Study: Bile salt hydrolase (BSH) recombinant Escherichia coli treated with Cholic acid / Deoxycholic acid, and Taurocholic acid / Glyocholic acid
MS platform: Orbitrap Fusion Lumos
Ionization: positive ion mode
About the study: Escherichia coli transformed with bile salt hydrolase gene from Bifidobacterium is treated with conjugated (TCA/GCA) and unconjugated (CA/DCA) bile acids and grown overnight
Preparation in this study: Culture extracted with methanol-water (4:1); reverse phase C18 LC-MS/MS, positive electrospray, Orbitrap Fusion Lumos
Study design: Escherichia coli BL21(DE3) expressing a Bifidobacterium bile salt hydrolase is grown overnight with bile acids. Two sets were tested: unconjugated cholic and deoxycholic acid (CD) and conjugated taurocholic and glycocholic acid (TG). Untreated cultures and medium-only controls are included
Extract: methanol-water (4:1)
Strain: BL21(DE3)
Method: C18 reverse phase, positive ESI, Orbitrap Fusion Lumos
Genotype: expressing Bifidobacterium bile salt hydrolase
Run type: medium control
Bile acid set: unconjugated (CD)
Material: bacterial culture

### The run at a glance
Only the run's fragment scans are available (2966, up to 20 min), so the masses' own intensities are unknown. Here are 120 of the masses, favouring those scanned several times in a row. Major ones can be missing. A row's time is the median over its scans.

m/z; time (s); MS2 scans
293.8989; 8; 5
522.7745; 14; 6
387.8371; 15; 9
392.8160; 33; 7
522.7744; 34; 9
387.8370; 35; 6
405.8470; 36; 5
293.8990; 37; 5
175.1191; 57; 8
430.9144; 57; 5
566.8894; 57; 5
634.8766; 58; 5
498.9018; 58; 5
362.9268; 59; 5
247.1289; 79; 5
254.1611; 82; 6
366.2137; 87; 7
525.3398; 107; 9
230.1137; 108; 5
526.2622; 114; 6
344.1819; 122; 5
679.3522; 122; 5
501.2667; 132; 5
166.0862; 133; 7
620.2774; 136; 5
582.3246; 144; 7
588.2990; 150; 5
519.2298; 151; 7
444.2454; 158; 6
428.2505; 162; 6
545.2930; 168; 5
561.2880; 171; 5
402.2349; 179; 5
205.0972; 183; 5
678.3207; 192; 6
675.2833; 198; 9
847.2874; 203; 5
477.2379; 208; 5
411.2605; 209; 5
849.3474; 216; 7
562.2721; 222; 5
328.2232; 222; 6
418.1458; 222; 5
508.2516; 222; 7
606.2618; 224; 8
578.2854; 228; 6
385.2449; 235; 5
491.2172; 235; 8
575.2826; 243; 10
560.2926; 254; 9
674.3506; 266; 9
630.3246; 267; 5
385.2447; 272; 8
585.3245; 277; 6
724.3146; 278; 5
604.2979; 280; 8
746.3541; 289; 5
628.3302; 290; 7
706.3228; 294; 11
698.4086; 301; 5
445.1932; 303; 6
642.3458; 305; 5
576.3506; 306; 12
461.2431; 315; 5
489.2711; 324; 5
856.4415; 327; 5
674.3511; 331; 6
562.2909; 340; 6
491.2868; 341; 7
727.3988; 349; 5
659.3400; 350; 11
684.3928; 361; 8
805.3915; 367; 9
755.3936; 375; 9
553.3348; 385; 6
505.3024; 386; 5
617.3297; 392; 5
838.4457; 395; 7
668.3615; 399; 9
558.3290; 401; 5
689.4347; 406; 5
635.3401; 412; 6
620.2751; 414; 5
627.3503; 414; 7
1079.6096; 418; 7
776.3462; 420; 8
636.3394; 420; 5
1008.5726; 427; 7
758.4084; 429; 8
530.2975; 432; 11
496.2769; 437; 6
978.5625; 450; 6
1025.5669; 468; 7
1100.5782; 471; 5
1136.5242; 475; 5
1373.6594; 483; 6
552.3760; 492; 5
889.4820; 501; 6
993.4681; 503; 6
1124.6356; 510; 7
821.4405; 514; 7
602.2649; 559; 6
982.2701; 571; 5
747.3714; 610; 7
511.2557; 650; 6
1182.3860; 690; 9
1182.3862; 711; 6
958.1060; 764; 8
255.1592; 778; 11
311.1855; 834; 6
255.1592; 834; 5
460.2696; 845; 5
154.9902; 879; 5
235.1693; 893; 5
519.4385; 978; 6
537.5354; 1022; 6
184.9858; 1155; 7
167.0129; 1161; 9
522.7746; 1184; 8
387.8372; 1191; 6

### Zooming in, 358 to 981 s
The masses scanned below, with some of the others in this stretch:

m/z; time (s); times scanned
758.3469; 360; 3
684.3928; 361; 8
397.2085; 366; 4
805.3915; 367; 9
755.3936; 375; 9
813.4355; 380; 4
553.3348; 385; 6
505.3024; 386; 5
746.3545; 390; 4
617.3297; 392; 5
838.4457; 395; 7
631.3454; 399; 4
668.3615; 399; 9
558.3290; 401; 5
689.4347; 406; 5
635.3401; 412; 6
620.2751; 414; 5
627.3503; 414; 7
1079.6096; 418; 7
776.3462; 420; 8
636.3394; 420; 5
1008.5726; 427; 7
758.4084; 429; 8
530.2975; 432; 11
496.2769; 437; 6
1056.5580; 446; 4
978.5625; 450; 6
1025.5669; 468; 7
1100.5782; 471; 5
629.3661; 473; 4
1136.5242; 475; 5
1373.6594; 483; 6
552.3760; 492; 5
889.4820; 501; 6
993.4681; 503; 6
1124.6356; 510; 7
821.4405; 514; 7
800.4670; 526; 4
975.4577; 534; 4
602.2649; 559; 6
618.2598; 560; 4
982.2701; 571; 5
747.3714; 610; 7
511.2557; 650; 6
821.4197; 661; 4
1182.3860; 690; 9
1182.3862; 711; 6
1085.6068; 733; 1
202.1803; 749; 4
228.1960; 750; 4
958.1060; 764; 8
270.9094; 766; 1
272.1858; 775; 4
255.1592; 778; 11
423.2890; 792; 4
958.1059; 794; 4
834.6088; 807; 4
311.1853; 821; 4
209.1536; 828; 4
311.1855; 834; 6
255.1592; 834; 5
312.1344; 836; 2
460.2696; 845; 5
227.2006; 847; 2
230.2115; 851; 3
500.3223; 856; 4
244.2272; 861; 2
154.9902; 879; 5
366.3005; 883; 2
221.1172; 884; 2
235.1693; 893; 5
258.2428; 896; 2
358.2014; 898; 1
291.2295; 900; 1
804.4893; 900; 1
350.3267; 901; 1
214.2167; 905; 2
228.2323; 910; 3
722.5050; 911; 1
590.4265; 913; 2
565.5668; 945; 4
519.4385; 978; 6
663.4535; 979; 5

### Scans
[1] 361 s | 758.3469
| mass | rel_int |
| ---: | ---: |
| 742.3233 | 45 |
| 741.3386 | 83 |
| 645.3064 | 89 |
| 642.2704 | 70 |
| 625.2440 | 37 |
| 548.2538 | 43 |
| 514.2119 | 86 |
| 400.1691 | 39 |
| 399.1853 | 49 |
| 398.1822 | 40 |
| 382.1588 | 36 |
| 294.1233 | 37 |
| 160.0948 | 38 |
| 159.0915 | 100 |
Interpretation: Likely formula C34H47N9O11 ([M+H]+, ion C34H48N9O11+). Class: Polypeptides. A better scan would help confirm this.
Ranked candidates for C34H47N9O11 [M+H]+: CC(C)C(NC(=O)C(CCC(N)=O)NC(=O)C(CC(=O)O)NC(=O)C(Cc1c[nH]c2ccccc12)NC(=O)C1CCCN1C(=O)C(N)CC(N)=O)C(=O)O (in silico): 19%; none of these: 81%
Assigned peaks: 159.0915 C10H11N2+; 294.1233 C17H16N3O2+; 514.2119 C19H30N8O9+•; 625.2440 C24H35N9O11+•; 645.3064 C25H43N9O11+•

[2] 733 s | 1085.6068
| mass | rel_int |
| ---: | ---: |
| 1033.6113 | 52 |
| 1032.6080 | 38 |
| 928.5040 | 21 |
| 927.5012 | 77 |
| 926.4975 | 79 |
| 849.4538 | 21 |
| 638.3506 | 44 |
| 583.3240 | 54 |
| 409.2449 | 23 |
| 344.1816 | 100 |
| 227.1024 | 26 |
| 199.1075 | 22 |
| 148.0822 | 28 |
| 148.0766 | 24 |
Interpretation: No confident formula. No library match.

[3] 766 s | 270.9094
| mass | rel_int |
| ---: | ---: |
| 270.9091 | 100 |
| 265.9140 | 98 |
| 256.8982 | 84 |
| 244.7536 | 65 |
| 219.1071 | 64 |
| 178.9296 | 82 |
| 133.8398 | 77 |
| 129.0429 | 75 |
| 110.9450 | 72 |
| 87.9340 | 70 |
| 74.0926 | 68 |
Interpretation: Reads as inorganic or metal-containing ion.

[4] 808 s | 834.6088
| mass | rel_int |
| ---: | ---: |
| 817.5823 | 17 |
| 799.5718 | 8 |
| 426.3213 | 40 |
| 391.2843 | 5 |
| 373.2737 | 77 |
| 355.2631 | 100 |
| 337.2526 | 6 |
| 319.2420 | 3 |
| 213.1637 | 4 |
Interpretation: Composition C48H84NO10+; not identified further.
Assigned peaks: 337.2526 C24H33O+; 355.2631 C24H35O2+; 373.2737 C24H37O3+; 391.2843 C24H39O4+; 426.3213 C24H44NO5+; 799.5718 C48H79O9+ loss of H2O + NH3; 817.5823 C48H81O10+ loss of NH3

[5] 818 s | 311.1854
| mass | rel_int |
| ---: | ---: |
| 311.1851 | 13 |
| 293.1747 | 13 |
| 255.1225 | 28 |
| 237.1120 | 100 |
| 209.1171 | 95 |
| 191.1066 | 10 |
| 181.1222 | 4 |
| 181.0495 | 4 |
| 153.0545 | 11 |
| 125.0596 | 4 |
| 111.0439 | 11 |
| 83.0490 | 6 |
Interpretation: Composition C17H27O5+; not identified further.
Assigned peaks: 83.0490 C5H7O+; 111.0439 C6H7O2+; 153.0545 C8H9O3+; 181.0495 C9H9O4+; 191.1066 C12H15O2+; 209.1171 C12H17O3+; 237.1120 C13H17O4+ loss of C4H10O; 255.1225 C13H19O5+ loss of C4H8; 293.1747 C17H25O4+ loss of H2O; 311.1851 precursor

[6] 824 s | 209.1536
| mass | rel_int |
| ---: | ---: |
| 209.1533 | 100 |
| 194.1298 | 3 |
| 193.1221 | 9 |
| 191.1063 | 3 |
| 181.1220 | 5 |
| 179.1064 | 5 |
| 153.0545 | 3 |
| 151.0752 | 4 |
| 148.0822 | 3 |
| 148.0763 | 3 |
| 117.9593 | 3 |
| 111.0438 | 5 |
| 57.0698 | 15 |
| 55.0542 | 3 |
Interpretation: Likely formula C13H20O2 ([M+H]+, ion C13H21O2+).
Assigned peaks: 55.0542 C4H7+; 57.0698 C4H9+; 111.0438 C6H7O2+ loss of C7H14; 151.0752 C9H11O2+ loss of C4H10; 179.1064 C11H15O2+ loss of C2H6; 181.1220 C11H17O2+ loss of C2H4; 193.1221 C12H17O2+ loss of CH4; 194.1298 C12H18O2+•; 209.1533 precursor

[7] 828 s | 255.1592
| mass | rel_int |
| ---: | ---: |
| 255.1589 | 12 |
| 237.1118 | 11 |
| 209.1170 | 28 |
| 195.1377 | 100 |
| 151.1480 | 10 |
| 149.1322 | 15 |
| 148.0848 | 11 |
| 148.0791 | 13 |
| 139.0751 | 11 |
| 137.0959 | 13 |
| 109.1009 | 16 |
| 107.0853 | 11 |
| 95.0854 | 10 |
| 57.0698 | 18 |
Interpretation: Likely formula C14H22O4 ([M+H]+, ion C14H23O4+).
Assigned peaks: 57.0698 C4H9+; 95.0854 C7H11+; 107.0853 C8H11+; 109.1009 C8H13+; 137.0959 C9H13O+; 139.0751 C8H11O2+; 149.1322 C11H17+; 151.1480 C11H19+; 195.1377 C12H19O2+ loss of C2H4O2; 209.1170 C12H17O3+ loss of C2H6O; 255.1589 precursor

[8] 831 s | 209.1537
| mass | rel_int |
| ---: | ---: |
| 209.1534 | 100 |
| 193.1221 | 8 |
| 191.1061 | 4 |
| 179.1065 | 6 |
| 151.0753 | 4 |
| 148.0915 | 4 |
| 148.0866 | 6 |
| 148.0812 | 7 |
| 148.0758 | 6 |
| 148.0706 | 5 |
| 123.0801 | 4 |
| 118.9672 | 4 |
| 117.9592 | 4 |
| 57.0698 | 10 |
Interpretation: Likely formula C13H20O2 ([M+H]+, ion C13H21O2+).
Assigned peaks: 57.0698 C4H9+; 123.0801 C8H11O+ loss of C5H10O; 151.0753 C9H11O2+ loss of C4H10; 179.1065 C11H15O2+ loss of C2H6; 193.1221 C12H17O2+ loss of CH4; 209.1534 precursor

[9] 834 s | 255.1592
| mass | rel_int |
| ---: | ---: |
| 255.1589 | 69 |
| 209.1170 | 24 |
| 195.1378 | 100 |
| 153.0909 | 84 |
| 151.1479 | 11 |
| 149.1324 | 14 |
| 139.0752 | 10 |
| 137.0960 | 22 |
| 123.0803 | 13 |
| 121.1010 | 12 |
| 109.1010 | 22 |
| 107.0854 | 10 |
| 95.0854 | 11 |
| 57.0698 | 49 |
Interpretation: Composition C14H23O4+; not identified further.
Assigned peaks: 57.0698 C4H9+; 95.0854 C7H11+; 107.0854 C8H11+; 109.1010 C8H13+; 121.1010 C9H13+; 123.0803 C8H11O+; 137.0960 C9H13O+; 139.0752 C8H11O2+; 149.1324 C11H17+; 151.1479 C11H19+; 153.0909 C9H13O2+; 195.1378 C12H19O2+ loss of C2H4O2; 209.1170 C12H17O3+ loss of C2H6O; 255.1589 precursor

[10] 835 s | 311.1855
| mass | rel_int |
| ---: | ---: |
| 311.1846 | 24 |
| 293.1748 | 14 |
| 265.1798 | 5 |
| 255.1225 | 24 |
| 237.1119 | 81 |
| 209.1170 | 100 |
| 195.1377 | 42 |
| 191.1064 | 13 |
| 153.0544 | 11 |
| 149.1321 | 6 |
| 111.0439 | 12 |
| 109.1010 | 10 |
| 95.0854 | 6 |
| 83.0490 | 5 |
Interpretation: Best ion formula, uncertain: C17H27O5+.
Assigned peaks: 83.0490 C5H7O+; 95.0854 C7H11+; 109.1010 C8H13+; 111.0439 C6H7O2+; 149.1321 C11H17+; 153.0544 C8H9O3+; 191.1064 C12H15O2+; 195.1377 C12H19O2+; 209.1170 C12H17O3+; 237.1119 C13H17O4+ loss of C4H10O; 255.1225 C13H19O5+ loss of C4H8; 265.1798 C16H25O3+ loss of CH2O2; 293.1748 C17H25O4+ loss of H2O; 311.1846 precursor

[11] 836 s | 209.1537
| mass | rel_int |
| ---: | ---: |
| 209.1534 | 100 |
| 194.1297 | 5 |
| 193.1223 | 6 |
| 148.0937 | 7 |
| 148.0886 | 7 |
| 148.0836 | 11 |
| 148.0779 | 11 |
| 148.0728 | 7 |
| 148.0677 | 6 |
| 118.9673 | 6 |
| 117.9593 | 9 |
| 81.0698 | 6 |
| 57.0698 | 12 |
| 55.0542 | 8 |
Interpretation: Likely formula C13H20O2 ([M+H]+, ion C13H21O2+).
Assigned peaks: 55.0542 C4H7+; 57.0698 C4H9+; 81.0698 C6H9+; 193.1223 C12H17O2+ loss of CH4; 194.1297 C12H18O2+•; 209.1534 precursor

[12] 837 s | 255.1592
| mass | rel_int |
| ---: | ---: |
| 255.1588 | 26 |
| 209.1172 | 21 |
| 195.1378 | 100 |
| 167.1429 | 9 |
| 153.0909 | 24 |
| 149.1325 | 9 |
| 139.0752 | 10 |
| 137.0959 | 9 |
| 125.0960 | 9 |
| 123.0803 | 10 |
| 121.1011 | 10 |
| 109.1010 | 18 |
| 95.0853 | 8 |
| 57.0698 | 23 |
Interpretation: Composition C14H23O4+; not identified further.
Assigned peaks: 57.0698 C4H9+; 95.0853 C7H11+; 109.1010 C8H13+; 121.1011 C9H13+; 123.0803 C8H11O+; 125.0960 C8H13O+; 137.0959 C9H13O+; 139.0752 C8H11O2+; 149.1325 C11H17+; 153.0909 C9H13O2+; 167.1429 C11H19O+ loss of C3H4O3; 195.1378 C12H19O2+ loss of C2H4O2; 209.1172 C12H17O3+ loss of C2H6O; 255.1588 precursor

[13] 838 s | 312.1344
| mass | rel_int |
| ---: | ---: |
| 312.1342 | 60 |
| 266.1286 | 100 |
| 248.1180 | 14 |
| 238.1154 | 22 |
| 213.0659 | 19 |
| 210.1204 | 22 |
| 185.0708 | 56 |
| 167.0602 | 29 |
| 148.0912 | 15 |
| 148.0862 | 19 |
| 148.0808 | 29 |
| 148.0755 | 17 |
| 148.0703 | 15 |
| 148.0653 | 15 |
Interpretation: Likely formula C17H17N3O3 ([M+H]+, ion C17H18N3O3+).
Ranked candidates for C17H17N3O3 [M+H]+: CC(C)C(NC(=O)c1cc2c(cn1)[nH]c1ccccc12)C(=O)O: 39%; CC(C)C(NC(=O)c1nccc2c1[nH]c1ccccc12)C(=O)O (in silico): 3%; none of these: 58%
Assigned peaks: 167.0602 C11H7N2+; 185.0708 C11H9N2O+; 213.0659 C12H9N2O2+ loss of C5H9NO; 248.1180 C16H14N3+ loss of CH2O2 + H2O; 266.1286 C16H16N3O+ loss of CH2O2; 312.1342 precursor

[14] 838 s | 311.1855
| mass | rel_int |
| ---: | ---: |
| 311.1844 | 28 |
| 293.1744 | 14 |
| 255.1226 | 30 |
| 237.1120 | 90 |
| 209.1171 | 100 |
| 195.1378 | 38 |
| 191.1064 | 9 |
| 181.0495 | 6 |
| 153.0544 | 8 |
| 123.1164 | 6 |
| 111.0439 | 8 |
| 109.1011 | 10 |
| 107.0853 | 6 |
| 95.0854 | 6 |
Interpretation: Best ion formula, uncertain: C17H27O5+.
Assigned peaks: 95.0854 C7H11+; 107.0853 C8H11+; 109.1011 C8H13+; 111.0439 C6H7O2+; 123.1164 C9H15+; 153.0544 C8H9O3+; 181.0495 C9H9O4+; 191.1064 C12H15O2+; 195.1378 C12H19O2+; 209.1171 C12H17O3+; 237.1120 C13H17O4+ loss of C4H10O; 255.1226 C13H19O5+ loss of C4H8; 293.1744 C17H25O4+ loss of H2O; 311.1844 precursor

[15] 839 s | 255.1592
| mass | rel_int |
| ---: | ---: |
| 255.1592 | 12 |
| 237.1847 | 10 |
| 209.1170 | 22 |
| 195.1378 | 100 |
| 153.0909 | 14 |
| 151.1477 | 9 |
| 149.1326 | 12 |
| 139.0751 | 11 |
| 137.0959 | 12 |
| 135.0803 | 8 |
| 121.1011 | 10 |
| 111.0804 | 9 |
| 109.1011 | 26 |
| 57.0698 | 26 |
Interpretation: Composition C14H23O4+; not identified further.
Assigned peaks: 57.0698 C4H9+; 109.1011 C8H13+; 111.0804 C7H11O+; 121.1011 C9H13+; 135.0803 C9H11O+; 137.0959 C9H13O+; 139.0751 C8H11O2+; 149.1326 C11H17+; 151.1477 C11H19+; 153.0909 C9H13O2+; 195.1378 C12H19O2+ loss of C2H4O2; 209.1170 C12H17O3+ loss of C2H6O; 255.1592 precursor

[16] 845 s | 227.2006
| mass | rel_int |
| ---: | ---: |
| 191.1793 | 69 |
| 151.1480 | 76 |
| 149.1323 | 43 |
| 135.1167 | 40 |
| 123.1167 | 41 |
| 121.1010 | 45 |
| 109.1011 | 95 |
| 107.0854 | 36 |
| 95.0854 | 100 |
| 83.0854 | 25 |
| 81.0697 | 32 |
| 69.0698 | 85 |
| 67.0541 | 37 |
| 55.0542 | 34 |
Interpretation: Likely formula C14H26O2 ([M+H]+, ion C14H27O2+).
Assigned peaks: 55.0542 C4H7+; 67.0541 C5H7+; 69.0698 C5H9+; 81.0697 C6H9+; 83.0854 C6H11+; 95.0854 C7H11+; 107.0854 C8H11+; 109.1011 C8H13+; 121.1010 C9H13+; 123.1167 C9H15+; 149.1323 C11H17+; 151.1480 C11H19+ loss of C3H8O2; 191.1793 C14H23+ loss of 2 H2O

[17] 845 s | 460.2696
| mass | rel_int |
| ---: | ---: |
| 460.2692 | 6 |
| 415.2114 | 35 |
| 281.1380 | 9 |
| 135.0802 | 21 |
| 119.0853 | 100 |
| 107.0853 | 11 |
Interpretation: The ion is best explained as C26H38NO6+.
Assigned peaks: 107.0853 C8H11+; 119.0853 C9H11+; 135.0802 C9H11O+; 281.1380 C15H21O5+; 415.2114 C24H31O6+ loss of C2H7N; 460.2692 precursor

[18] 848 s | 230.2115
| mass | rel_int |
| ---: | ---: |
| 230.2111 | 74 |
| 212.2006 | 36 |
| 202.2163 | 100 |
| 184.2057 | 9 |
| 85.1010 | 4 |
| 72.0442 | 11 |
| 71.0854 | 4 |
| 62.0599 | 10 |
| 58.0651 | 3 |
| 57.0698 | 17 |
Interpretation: Likely formula C13H27NO2 ([M+H]+, ion C13H28NO2+).
Assigned peaks: 57.0698 C4H9+; 62.0599 C2H8NO+; 72.0442 C3H6NO+; 85.1010 C6H13+; 184.2057 C12H26N+ loss of CH2O2; 202.2163 C12H28NO+ loss of CO; 212.2006 C13H26NO+ loss of H2O; 230.2111 precursor

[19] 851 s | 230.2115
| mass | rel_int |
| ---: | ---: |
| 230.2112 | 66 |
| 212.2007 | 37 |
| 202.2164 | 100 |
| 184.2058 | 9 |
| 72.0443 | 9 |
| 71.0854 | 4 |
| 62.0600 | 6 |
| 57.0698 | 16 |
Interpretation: Likely formula C13H27NO2 ([M+H]+, ion C13H28NO2+).
Assigned peaks: 57.0698 C4H9+; 62.0600 C2H8NO+; 71.0854 C5H11+; 72.0443 C3H6NO+; 184.2058 C12H26N+ loss of CH2O2; 202.2164 C12H28NO+ loss of CO; 212.2007 C13H26NO+ loss of H2O; 230.2112 precursor

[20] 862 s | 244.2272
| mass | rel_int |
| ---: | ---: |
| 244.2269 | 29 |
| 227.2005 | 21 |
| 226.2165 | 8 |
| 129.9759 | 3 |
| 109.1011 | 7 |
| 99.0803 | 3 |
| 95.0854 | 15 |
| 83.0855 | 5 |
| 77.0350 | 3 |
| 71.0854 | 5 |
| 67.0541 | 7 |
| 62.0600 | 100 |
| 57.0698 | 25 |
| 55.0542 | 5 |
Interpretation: Neutral formula C14H29NO2 ([M+H]+); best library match N-lauroylethanolamine, SMILES CCCCCCCCCCCC(=O)NCCO. The spectrum does not place double bonds or branches.
Assigned peaks: 55.0542 C4H7+; 57.0698 C4H9+; 62.0600 C2H8NO+; 67.0541 C5H7+; 71.0854 C5H11+; 95.0854 C7H11+; 109.1011 C8H13+; 226.2165 C14H28NO+ loss of H2O; 227.2005 C14H27O2+ loss of NH3; 244.2269 precursor

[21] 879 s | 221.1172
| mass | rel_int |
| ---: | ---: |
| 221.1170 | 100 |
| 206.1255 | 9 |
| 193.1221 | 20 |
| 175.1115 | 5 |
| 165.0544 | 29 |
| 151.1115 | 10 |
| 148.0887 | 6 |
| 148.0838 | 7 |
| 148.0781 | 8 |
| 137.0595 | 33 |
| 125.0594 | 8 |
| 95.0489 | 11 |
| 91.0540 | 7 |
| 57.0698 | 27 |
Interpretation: Composition C13H17O3+; not identified further.
Assigned peaks: 57.0698 C4H9+; 91.0540 C7H7+; 95.0489 C6H7O+; 125.0594 C7H9O2+ loss of C6H8O; 137.0595 C8H9O2+ loss of C5H8O; 151.1115 C10H15O+ loss of C3H2O2; 165.0544 C9H9O3+ loss of C4H8; 175.1115 C12H15O+ loss of CH2O2; 193.1221 C12H17O2+ loss of CO; 221.1170 precursor

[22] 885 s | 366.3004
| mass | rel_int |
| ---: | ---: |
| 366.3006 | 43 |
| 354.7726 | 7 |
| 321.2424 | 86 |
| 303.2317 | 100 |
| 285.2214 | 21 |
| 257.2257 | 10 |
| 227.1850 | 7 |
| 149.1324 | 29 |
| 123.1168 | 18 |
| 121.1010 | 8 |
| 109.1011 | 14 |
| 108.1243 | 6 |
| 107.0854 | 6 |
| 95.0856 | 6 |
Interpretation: Composition C22H40NO3+; not identified further.
Assigned peaks: 95.0856 C7H11+; 107.0854 C8H11+; 109.1011 C8H13+; 121.1010 C9H13+; 123.1168 C9H15+; 149.1324 C11H17+; 257.2257 C19H29+; 285.2214 C20H29O+; 303.2317 C20H31O2+; 321.2424 C20H33O3+ loss of C2H7N; 366.3006 precursor

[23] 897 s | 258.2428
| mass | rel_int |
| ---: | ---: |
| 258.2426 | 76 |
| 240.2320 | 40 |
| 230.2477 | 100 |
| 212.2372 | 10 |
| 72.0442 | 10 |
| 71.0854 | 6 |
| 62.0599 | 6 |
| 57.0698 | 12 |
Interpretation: Likely formula C15H31NO2 ([M+H]+, ion C15H32NO2+).
Ranked candidates for C15H31NO2 [M+H]+: CCCCCCCCCCCCN(C=O)CCO (in silico): 20%; none of these: 80%
Assigned peaks: 57.0698 C4H9+; 62.0599 C2H8NO+; 71.0854 C5H11+; 72.0442 C3H6NO+; 212.2372 C14H30N+ loss of CH2O2; 230.2477 C14H32NO+ loss of CO; 240.2320 C15H30NO+ loss of H2O; 258.2426 precursor

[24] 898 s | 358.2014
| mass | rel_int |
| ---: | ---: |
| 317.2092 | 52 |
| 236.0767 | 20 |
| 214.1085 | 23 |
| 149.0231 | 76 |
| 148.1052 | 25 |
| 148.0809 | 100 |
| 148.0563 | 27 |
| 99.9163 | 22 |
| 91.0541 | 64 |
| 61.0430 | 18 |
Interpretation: Composition C21H28NO4+; not identified further.

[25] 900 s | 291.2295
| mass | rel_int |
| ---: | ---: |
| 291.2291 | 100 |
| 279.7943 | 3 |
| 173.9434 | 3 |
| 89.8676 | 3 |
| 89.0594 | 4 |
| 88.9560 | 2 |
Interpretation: Composition C17H32NaO2+; not identified further. Another ion of the same compound would help confirm this.

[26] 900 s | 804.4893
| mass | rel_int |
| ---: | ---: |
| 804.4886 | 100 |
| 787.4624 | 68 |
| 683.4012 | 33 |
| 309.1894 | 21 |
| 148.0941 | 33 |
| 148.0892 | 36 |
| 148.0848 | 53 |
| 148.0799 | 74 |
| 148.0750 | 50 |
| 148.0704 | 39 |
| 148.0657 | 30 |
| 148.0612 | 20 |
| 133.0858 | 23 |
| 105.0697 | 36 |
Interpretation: Losses from the precursor: NH3 to 787.4624. Low-mass fragments fit 133.0858 C6H13O3+, 105.0697 C8H9+. Often a marker: 133.0858 (polyethylene glycol unit); isomers are possible. No confident formula. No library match.

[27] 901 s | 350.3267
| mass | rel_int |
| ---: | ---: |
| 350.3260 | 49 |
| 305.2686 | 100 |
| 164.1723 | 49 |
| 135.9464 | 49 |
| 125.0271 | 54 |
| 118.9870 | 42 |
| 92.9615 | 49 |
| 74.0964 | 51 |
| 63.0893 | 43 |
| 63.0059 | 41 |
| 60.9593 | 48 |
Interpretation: Best ion formula, uncertain: C19H44NO4+. A better scan would help confirm this.

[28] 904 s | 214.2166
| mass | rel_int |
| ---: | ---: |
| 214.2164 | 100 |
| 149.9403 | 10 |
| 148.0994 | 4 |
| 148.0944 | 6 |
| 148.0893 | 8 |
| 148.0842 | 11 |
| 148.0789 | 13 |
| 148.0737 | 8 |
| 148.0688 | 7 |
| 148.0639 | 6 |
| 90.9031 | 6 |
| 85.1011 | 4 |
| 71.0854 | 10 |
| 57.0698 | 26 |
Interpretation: Best ion formula, uncertain: C13H28NO+.

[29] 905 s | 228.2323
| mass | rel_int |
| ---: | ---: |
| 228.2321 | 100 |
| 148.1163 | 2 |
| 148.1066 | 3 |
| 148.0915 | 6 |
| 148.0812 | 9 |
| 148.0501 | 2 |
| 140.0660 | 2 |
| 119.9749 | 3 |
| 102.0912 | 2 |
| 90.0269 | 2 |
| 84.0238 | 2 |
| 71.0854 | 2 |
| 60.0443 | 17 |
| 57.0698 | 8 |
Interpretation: Likely formula C14H29NO ([M+H]+, ion C14H30NO+).

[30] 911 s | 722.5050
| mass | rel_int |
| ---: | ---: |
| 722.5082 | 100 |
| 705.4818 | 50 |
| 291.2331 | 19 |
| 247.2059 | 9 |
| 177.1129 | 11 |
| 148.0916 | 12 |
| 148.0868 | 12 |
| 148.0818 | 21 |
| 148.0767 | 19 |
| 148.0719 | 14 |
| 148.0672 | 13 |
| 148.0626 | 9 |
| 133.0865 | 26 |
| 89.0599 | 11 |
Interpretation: Best ion formula, uncertain: C37H72NO12+. A better scan would help confirm this.

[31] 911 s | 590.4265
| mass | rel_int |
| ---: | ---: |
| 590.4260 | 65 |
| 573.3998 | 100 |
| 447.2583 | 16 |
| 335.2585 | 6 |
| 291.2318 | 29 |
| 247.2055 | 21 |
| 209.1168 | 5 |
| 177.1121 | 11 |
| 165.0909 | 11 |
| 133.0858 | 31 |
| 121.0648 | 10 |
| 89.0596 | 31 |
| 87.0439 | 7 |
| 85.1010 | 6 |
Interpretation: [M+NH4]+ of C31H56O9; a weak lead is CCCCCCCCCc1ccc(OCCOCCOCCOCCOCCOCCOCCOCCO)cc1 or something close to it. A better scan would help confirm this.
Ranked candidates for C31H56O9 [M+NH4]+: CCCCCCCCCc1ccc(OCCOCCOCCOCCOCCOCCOCCOCCO)cc1: 35%; CCCCCCC(C)(C)c1ccc(OCCOCCOCCOCCOCCOCCOCCOCCO)cc1: 9%; CCCCC(CCCC)c1ccc(OCCOCCOCCOCCOCCOCCOCCOCCO)cc1: 3%; CCC(C)CCC(CC)c1ccc(OCCOCCOCCOCCOCCOCCOCCOCCO)cc1: 3%; none of these: 50%
Assigned peaks: 85.1010 C6H13+; 87.0439 C4H7O2+; 121.0648 C8H9O+; 165.0909 C10H13O2+; 209.1168 C12H17O3+; 247.2055 C17H27O+; 291.2318 C19H31O2+; 447.2583 C22H39O9+; 573.3998 C31H57O9+ loss of NH3; 590.4260 precursor

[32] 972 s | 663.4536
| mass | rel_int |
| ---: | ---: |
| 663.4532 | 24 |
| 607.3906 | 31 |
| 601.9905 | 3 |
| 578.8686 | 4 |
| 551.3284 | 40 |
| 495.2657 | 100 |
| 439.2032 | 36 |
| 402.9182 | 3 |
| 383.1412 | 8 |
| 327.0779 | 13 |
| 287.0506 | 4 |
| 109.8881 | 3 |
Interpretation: Neutral formula C42H63O4P ([M+H]+); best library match Tris(2,4-di-tert-butylphenyl)phosphate, SMILES CC(C)(C)c1ccc(OP(=O)(Oc2ccc(C(C)(C)C)cc2C(C)(C)C)Oc2ccc(C(C)(C)C)cc2C(C)(C)C)c(C(C)(C)C)c1.
Assigned peaks: 383.1412 C22H24O4P+; 439.2032 C26H32O4P+; 495.2657 C30H40O4P+; 551.3284 C34H48O4P+; 607.3906 C38H56O4P+ loss of C4H8; 663.4532 precursor

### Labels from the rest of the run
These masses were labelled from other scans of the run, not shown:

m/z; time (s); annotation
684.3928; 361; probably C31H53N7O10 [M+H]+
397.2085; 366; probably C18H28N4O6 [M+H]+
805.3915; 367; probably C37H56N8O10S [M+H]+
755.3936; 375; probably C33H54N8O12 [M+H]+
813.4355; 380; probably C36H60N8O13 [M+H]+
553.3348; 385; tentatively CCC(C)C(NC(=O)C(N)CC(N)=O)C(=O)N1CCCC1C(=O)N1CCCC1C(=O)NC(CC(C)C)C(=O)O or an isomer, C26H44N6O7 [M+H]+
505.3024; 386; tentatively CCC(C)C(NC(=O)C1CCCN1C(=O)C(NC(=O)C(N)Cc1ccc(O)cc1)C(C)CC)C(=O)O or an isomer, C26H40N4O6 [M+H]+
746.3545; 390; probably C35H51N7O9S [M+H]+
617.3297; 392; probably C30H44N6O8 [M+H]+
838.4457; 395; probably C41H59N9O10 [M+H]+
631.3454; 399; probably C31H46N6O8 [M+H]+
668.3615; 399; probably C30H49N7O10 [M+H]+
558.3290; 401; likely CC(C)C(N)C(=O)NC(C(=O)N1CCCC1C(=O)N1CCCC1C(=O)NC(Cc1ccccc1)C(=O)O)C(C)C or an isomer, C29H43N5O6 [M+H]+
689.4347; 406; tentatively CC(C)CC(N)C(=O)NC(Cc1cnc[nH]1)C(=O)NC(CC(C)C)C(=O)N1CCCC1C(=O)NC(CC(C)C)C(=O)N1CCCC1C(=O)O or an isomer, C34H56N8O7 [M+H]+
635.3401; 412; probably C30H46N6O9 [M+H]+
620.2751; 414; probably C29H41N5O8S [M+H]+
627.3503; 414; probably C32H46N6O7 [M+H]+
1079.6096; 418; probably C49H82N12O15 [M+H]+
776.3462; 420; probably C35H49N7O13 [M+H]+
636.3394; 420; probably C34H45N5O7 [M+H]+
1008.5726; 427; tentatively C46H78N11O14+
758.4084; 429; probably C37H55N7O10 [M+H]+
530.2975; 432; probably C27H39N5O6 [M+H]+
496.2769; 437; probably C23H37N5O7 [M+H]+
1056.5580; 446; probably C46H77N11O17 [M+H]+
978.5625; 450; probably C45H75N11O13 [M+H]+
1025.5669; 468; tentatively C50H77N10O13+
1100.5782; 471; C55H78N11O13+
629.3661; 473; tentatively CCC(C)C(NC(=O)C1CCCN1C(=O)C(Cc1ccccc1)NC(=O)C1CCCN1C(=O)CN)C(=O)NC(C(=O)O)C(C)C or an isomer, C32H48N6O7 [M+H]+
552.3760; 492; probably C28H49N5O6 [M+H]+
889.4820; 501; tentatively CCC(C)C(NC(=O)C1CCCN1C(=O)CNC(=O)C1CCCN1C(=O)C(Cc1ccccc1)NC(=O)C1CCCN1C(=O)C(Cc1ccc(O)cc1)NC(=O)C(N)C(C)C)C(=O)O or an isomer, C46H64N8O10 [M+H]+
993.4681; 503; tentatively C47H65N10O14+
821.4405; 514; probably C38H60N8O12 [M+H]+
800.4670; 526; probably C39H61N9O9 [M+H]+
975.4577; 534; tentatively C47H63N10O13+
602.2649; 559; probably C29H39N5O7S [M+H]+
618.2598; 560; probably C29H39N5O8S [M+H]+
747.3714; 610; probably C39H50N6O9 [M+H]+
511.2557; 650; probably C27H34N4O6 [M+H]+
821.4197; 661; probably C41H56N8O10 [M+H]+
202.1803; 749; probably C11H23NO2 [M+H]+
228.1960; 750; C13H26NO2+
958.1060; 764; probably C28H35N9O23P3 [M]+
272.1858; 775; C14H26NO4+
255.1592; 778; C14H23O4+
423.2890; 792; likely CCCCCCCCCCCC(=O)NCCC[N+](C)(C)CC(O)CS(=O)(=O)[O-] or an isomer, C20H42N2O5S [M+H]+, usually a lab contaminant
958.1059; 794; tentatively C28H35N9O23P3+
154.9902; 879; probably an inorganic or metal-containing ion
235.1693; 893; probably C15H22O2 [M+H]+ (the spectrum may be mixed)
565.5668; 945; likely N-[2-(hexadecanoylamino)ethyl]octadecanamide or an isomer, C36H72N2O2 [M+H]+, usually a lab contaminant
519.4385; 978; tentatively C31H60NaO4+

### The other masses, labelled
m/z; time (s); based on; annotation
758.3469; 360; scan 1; probably C34H47N9O11 [M+H]+
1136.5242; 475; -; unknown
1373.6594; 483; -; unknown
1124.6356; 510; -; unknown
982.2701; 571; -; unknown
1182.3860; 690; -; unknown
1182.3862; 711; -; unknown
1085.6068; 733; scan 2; unknown
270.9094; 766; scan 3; probably an inorganic or metal-containing ion
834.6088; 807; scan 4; C48H84NO10+
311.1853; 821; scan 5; C17H27O5+
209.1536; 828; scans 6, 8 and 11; probably C13H20O2 [M+H]+
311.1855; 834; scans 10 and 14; tentatively C17H27O5+
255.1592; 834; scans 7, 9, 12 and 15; probably C14H22O4 [M+H]+
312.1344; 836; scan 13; probably C17H17N3O3 [M+H]+
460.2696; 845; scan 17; C26H38NO6+
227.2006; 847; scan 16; probably C14H26O2 [M+H]+
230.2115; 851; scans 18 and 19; probably C13H27NO2 [M+H]+
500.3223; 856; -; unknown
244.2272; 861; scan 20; putatively N-lauroylethanolamine or an isomer, C14H29NO2 [M+H]+
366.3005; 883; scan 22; C22H40NO3+
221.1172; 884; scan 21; C13H17O3+
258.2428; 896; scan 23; probably C15H31NO2 [M+H]+
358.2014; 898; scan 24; probably C21H28NO4+
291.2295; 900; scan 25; probably C17H32NaO2+
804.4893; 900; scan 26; unknown
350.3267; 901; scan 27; tentatively C19H44NO4+
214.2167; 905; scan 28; tentatively C13H28NO+
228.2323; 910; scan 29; probably C14H29NO [M+H]+
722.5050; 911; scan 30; tentatively C37H72NO12+, in a PEG-type series, so probably a contaminant
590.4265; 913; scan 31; tentatively CCCCCCCCCc1ccc(OCCOCCOCCOCCOCCOCCOCCOCCO)cc1 or an isomer, C31H56O9 [M+NH4]+, usually a lab contaminant
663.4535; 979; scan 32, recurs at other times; putatively Tris(2,4-di-tert-butylphenyl)phosphate, C42H63O4P [M+H]+, usually a lab contaminant (perhaps background, or a peak's tail)